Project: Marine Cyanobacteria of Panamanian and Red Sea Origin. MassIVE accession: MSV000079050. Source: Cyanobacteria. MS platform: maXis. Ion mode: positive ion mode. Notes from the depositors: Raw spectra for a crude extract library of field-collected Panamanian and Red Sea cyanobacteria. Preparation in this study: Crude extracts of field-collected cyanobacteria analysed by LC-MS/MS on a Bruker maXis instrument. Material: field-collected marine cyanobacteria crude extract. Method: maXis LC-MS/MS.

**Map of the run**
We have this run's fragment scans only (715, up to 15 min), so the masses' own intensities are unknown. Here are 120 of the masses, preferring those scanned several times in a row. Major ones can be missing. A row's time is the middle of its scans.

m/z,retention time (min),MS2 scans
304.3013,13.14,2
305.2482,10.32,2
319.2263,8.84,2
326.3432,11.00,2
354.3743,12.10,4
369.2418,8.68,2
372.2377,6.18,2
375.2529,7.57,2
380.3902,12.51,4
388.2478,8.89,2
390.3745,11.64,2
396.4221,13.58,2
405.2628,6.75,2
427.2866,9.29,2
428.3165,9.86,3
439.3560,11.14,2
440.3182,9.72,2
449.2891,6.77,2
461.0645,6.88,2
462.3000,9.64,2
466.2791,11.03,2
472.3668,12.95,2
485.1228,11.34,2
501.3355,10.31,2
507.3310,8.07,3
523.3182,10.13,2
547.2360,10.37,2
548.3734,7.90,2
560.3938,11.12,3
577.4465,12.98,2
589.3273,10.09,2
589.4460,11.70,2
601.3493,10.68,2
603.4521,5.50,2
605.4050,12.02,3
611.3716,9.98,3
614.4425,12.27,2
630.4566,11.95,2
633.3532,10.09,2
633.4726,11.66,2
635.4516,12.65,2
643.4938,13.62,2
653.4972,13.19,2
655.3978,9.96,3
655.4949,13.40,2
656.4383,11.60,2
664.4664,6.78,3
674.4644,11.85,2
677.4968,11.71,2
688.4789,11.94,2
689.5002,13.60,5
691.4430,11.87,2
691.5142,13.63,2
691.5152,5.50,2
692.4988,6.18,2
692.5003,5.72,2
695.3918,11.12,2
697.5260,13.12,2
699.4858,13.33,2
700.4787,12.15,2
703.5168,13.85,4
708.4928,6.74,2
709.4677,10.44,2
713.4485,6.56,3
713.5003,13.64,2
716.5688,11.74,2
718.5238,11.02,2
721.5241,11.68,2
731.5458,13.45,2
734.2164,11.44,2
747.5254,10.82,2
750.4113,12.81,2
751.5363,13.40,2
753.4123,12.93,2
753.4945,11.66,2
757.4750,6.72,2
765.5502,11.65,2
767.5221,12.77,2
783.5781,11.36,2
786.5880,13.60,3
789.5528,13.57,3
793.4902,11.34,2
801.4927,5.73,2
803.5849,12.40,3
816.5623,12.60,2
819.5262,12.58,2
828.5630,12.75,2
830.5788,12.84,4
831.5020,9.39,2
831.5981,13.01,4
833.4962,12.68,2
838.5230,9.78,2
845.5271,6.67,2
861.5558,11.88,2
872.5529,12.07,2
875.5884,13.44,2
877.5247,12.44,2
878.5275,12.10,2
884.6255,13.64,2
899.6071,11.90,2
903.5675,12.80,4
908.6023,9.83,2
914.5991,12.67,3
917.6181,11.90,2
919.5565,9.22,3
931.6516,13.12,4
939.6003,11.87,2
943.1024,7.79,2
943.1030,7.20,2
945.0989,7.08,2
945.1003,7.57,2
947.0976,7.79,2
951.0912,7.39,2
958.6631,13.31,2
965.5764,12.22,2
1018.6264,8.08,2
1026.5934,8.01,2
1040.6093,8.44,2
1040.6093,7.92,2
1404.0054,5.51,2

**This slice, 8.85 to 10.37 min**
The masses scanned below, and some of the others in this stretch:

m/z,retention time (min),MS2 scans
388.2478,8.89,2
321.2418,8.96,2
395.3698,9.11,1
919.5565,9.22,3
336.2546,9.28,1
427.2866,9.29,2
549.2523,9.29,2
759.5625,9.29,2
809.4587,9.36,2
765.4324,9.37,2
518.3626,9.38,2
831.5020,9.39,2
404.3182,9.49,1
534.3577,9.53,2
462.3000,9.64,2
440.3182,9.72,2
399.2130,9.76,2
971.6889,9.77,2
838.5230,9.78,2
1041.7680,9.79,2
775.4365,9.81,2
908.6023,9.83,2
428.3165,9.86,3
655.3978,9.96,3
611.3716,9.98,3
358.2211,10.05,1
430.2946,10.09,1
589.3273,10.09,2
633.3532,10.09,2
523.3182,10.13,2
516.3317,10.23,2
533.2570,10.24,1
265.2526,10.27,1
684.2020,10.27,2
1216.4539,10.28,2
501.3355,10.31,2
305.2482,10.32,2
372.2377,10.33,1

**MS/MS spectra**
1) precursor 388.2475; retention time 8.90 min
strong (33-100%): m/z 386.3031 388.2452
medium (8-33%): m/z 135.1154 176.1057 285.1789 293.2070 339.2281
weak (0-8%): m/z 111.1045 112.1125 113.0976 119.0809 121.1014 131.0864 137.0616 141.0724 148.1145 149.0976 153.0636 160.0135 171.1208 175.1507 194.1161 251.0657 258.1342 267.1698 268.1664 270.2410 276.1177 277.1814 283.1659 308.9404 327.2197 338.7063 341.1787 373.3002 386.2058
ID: Tentative composition C21H35NNaO4+. Another ion of the same compound would help confirm this.

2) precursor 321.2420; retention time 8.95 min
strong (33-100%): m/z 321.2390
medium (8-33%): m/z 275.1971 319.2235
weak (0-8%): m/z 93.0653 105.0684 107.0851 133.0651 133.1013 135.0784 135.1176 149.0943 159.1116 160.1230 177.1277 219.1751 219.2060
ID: Tentative composition C20H33O3+.

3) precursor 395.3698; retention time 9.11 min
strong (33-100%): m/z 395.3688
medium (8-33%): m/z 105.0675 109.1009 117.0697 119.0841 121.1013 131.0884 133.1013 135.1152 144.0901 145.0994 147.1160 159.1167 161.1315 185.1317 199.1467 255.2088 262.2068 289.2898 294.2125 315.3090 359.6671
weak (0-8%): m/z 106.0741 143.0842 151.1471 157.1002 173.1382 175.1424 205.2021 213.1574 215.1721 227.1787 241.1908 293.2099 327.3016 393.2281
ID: Tentative composition C29H47+. This spectrum alone may not be enough to confirm it. Confidence 0.57.
Peak assignments:
109.1009 = C8H13+
117.0697 = C9H9+
119.0841 = C9H11+
121.1013 = C9H13+
133.1013 = C10H13+
135.1152 = C10H15+
143.0842 = C11H11+
145.0994 = C11H13+
147.1160 = C11H15+
151.1471 = C11H19+
157.1002 = C12H13+
159.1167 = C12H15+
161.1315 = C12H17+
185.1317 = C14H17+
199.1467 = C15H19+ loss of C14H28
227.1787 = C17H23+ loss of C12H24
255.2088 = C19H27+ loss of C10H20
289.2898 = C21H37+ loss of C8H10
327.3016 = C24H39+ loss of C5H8
395.3688 = precursor

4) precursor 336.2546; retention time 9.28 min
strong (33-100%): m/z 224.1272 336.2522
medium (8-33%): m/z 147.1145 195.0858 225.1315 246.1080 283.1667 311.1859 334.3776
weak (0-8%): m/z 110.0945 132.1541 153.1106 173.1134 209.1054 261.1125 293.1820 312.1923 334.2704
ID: Tentative composition C20H34NO3+. Confidence 0.87.
Peak assignments:
224.1272 = C12H18NO3+ loss of C8H16
336.2522 = precursor

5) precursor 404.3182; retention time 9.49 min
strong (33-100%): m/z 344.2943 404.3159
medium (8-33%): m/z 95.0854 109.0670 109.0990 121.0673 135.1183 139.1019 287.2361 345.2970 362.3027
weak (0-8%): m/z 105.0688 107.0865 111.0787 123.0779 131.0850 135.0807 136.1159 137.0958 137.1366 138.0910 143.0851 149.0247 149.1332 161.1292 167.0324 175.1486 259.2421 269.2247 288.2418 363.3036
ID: Tentative composition C25H42NO3+. Confidence 0.58.
Peak assignments:
95.0854 = C7H11+
105.0688 = C8H9+
107.0865 = C8H11+
111.0787 = C7H11O+
131.0850 = C10H11+
135.0807 = C9H11O+
135.1183 = C10H15+
137.0958 = C9H13O+
138.0910 = C8H12NO+
143.0851 = C11H11+
149.0247 = C8H5O3+
149.1332 = C11H17+
175.1486 = C13H19+
259.2421 = C19H31+ loss of C6H11NO3
269.2247 = C20H29+ loss of C5H13NO3
287.2361 = C20H31O+ loss of C5H11NO2
344.2943 = C23H38NO+ loss of C2H4O2
362.3027 = C23H40NO2+ loss of C2H2O
404.3159 = precursor

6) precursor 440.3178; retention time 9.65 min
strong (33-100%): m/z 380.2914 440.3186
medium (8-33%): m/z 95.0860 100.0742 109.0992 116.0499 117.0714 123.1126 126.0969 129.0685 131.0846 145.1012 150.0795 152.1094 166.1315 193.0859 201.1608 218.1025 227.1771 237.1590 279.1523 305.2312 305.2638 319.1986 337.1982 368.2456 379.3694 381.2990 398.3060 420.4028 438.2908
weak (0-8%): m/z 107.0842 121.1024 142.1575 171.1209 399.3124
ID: The ion is C28H42NO3+. A better scan would help confirm this. Confidence 0.93.
Peak assignments:
95.0860 = C7H11+
100.0742 = C5H10NO+
107.0842 = C8H11+
116.0499 = C8H6N+
117.0714 = C9H9+
121.1024 = C9H13+
129.0685 = C10H9+
131.0846 = C10H11+
142.1575 = C9H20N+
145.1012 = C11H13+
193.0859 = C11H13O3+
227.1771 = C17H23+
380.2914 = C26H38NO+ loss of C2H4O2
398.3060 = C26H40NO2+ loss of C2H2O
440.3186 = precursor

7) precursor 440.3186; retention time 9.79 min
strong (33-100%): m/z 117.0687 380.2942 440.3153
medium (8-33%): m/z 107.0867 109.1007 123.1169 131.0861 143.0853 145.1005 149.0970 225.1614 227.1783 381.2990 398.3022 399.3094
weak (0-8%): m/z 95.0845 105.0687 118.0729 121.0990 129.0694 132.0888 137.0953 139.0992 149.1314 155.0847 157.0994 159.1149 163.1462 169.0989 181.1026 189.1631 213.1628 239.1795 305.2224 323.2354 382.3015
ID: The ion is C28H42NO3+. Confidence 0.96.
Peak assignments:
95.0845 = C7H11+
105.0687 = C8H9+
107.0867 = C8H11+
109.1007 = C8H13+
117.0687 = C9H9+
123.1169 = C9H15+
129.0694 = C10H9+
131.0861 = C10H11+
137.0953 = C9H13O+
143.0853 = C11H11+
145.1005 = C11H13+
149.0970 = C10H13O+
149.1314 = C11H17+
155.0847 = C12H11+
157.0994 = C12H13+
181.1026 = C14H13+
189.1631 = C14H21+
213.1628 = C16H21+
225.1614 = C17H21+
227.1783 = C17H23+
239.1795 = C18H23+
323.2354 = C23H31O+ loss of C5H11NO2
380.2942 = C26H38NO+ loss of C2H4O2
398.3022 = C26H40NO2+ loss of C2H2O
440.3153 = precursor

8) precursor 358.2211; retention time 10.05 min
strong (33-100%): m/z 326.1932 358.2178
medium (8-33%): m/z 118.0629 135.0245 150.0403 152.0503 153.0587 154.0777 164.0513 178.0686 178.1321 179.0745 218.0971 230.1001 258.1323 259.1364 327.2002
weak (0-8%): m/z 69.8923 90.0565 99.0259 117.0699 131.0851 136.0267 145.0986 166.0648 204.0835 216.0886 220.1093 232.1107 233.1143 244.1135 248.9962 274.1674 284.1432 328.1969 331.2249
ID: C22H32NOS+; most likely C22H31NOS as [M+H]+. No structure assigned. Confidence 0.76.
Peak assignments:
99.0259 = C5H7S+
117.0699 = C9H9+
131.0851 = C10H11+
152.0503 = C11H6N+
166.0648 = C12H8N+
178.0686 = C10H12NS+ loss of C12H20O
204.0835 = C12H14NS+ loss of C10H18O
230.1001 = C14H16NS+ loss of C8H16O
244.1135 = C15H18NS+ loss of C7H14O
258.1323 = C16H20NS+ loss of C6H12O
326.1932 = C21H28NS+ loss of CH4O
358.2178 = precursor
Possible structures for C22H31NOS [M+H]+ (probability):
11% C=CCC(CCC=CC=CCCC=Cc1csc(C2CC2C)n1)OC (in silico)
10% C=CCC(O)CCC(C)=CC=CCCC=Cc1csc(C2CC2C)n1
79% none of these

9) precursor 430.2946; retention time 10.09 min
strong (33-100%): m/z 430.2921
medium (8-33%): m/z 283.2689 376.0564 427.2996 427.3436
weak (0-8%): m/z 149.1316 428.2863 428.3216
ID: Tentative composition C24H41NNaO4+. Another ion of the same compound would help confirm this.

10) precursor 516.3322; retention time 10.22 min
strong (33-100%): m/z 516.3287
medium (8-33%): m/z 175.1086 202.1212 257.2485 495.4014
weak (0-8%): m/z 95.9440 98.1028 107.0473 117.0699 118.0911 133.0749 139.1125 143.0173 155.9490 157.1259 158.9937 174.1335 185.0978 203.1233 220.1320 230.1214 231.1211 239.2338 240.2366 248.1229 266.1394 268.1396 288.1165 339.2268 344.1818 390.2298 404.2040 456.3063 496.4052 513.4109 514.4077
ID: C28H47NNaO6+; most likely C28H47NO6 as [M+Na]+. No structure assigned. A better scan would help confirm this. Confidence 0.80.
Peak assignments:
117.0699 = C9H9+
139.1125 = C9H15O+
158.9937 = C5H3O6+
175.1086 = C10H16NaO+
185.0978 = C13H13O+
248.1229 = C12H19NNaO3+
257.2485 = C16H33O2+
339.2268 = C21H32NaO2+ loss of C7H15NO4
344.1818 = C18H27NNaO4+ loss of C10H20O2
404.2040 = C20H31NNaO6+ loss of C8H16
456.3063 = C26H43NNaO4+ loss of C2H4O2
516.3287 = precursor

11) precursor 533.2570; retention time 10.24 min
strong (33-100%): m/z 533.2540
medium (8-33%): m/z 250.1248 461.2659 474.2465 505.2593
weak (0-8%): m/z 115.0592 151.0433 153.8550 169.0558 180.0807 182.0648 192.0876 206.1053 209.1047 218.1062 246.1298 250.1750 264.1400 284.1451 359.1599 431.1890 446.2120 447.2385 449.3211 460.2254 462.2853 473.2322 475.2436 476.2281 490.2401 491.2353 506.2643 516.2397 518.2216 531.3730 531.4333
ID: Tentative composition C33H33N4O3+. A better scan would help confirm this. Confidence 0.73.
Peak assignments:
180.0807 = C13H10N+
246.1298 = C18H16N+
250.1248 = C17H16NO+
264.1400 = C18H18NO+
284.1451 = C21H18N+
431.1890 = C28H23N4O+ loss of C5H10O2
446.2120 = C31H28NO2+ loss of C2H5N3O
460.2254 = C32H30NO2+ loss of CH3N3O
461.2659 = C31H33N4+ loss of C2O3
473.2322 = C31H29N4O+ loss of C2H4O2
475.2436 = C32H31N2O2+ loss of CH2N2O
476.2281 = C31H30N3O2+ loss of C2H3NO
491.2353 = C32H31N2O3+ loss of CH2N2
505.2593 = C32H33N4O2+ loss of CO
533.2540 = precursor

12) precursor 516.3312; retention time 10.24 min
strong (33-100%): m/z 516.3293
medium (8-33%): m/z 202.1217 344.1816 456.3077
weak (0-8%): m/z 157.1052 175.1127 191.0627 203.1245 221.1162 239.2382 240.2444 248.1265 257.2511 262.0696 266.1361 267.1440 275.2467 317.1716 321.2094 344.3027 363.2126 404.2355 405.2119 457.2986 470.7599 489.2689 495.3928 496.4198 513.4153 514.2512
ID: C28H47NNaO6+; most likely C28H47NO6 as [M+Na]+. No structure assigned. A better scan would help confirm this. Confidence 0.79.
Peak assignments:
175.1127 = C12H15O+
239.2382 = C16H31O+
321.2094 = C19H29O4+ loss of C9H18NNaO2
344.1816 = C18H27NNaO4+ loss of C10H20O2
456.3077 = C26H43NNaO4+ loss of C2H4O2
457.2986 = C28H41O5+
516.3293 = precursor

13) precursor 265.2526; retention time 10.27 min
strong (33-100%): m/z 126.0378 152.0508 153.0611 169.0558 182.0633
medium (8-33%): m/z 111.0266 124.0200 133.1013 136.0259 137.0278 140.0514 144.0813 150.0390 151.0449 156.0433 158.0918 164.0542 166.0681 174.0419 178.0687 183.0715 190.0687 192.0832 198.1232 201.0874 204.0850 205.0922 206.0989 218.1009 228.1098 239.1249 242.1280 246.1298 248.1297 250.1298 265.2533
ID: The ion is C18H33O+. A better scan would help confirm this. Some main peaks are unassigned, so the spectrum may be mixed.

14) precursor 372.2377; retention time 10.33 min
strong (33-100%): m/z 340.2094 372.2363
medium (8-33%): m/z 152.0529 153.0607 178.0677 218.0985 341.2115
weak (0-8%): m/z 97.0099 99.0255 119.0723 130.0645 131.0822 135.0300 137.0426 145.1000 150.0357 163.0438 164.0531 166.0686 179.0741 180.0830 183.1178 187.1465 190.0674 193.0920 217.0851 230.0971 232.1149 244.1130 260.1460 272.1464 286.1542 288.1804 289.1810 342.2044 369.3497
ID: C23H34NOS+; most likely C23H33NOS as [M+H]+. No structure assigned. Confidence 0.78. Class: Azoles.
Peak assignments:
97.0099 = C5H5S+
99.0255 = C5H7S+
130.0645 = C9H8N+
137.0426 = C8H9S+
145.1000 = C11H13+
152.0529 = C8H10NS+
164.0531 = C9H10NS+
166.0686 = C9H12NS+
178.0677 = C10H12NS+ loss of C13H22O
183.1178 = C14H15+ loss of C9H19NOS
187.1465 = C14H19+ loss of C9H15NOS
218.0985 = C13H16NS+ loss of C10H18O
232.1149 = C14H18NS+ loss of C9H16O
244.1130 = C15H18NS+ loss of C8H16O
260.1460 = C16H22NS+ loss of C7H12O
272.1464 = C17H22NS+ loss of C6H12O
288.1804 = C18H26NS+ loss of C5H8O
340.2094 = C22H30NS+ loss of CH4O
372.2363 = precursor
Possible structures for C23H33NOS [M+H]+ (probability):
44% C=CCC(CCC(C)=CC=CCCC=Cc1csc(C2CC2C)n1)OC
10% C=CCC(CCC(C)=CC=CCCC=Cc1nc(C2CC2C)cs1)OC
46% none of these

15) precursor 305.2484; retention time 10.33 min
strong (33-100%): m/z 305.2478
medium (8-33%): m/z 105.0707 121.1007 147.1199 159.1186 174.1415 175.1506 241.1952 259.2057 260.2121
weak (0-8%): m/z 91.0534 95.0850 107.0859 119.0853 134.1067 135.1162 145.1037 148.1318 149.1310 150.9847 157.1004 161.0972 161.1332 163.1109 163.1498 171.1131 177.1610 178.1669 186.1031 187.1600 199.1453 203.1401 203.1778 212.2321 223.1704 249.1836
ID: Tentatively the lipid FA 18:4 ethyl ester (C20H32O2, [M+H]+). Confidence 0.56.
Peak assignments:
91.0534 = C7H7+
95.0850 = C7H11+
105.0707 = C8H9+
107.0859 = C8H11+ loss of C12H22O2
119.0853 = C9H11+ loss of C11H22O2
121.1007 = C9H13+ loss of C11H20O2
135.1162 = C10H15+ loss of C10H18O2
149.1310 = C11H17+ loss of C9H16O2
157.1004 = C12H13+
159.1186 = C12H15+ loss of C8H18O2
161.0972 = C11H13O+ loss of C9H20O
161.1332 = C12H17+ loss of C8H16O2
163.1109 = C11H15O+ loss of C9H18O
163.1498 = C12H19+ loss of C8H14O2
203.1778 = C15H23+ loss of C5H10O2
223.1704 = C14H23O2+ loss of C6H10
241.1952 = C18H25+
249.1836 = C16H25O2+ loss of C4H8
259.2057 = C18H27O+ loss of C2H6O
305.2478 = precursor

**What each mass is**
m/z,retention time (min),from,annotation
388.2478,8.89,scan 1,tentatively C21H35NNaO4+
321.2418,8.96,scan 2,tentatively C20H33O3+
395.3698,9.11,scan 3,tentatively C29H47+
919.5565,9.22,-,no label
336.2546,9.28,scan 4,tentatively C20H34NO3+
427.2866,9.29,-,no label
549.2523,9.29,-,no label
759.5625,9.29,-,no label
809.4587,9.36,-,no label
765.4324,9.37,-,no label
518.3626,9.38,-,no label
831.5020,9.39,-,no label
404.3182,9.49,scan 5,tentatively C25H42NO3+
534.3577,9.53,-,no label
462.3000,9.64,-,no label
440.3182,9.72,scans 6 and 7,probably C28H42NO3+
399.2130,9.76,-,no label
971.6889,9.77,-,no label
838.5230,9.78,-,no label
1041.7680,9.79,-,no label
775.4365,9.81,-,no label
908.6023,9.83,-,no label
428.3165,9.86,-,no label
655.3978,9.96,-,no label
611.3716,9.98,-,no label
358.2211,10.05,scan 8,probably C22H31NOS [M+H]+
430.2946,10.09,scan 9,tentatively C24H41NNaO4+
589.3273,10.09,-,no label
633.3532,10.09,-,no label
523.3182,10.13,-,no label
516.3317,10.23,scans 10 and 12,probably C28H47NO6 [M+Na]+
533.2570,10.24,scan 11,tentatively C33H33N4O3+
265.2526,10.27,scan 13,probably C18H33O+ (the spectrum may be mixed)
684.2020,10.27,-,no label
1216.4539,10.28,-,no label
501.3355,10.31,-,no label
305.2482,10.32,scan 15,"tentatively FA 18:4 ethyl ester, C20H32O2 [M+H]+"
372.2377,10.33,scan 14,probably C23H33NOS [M+H]+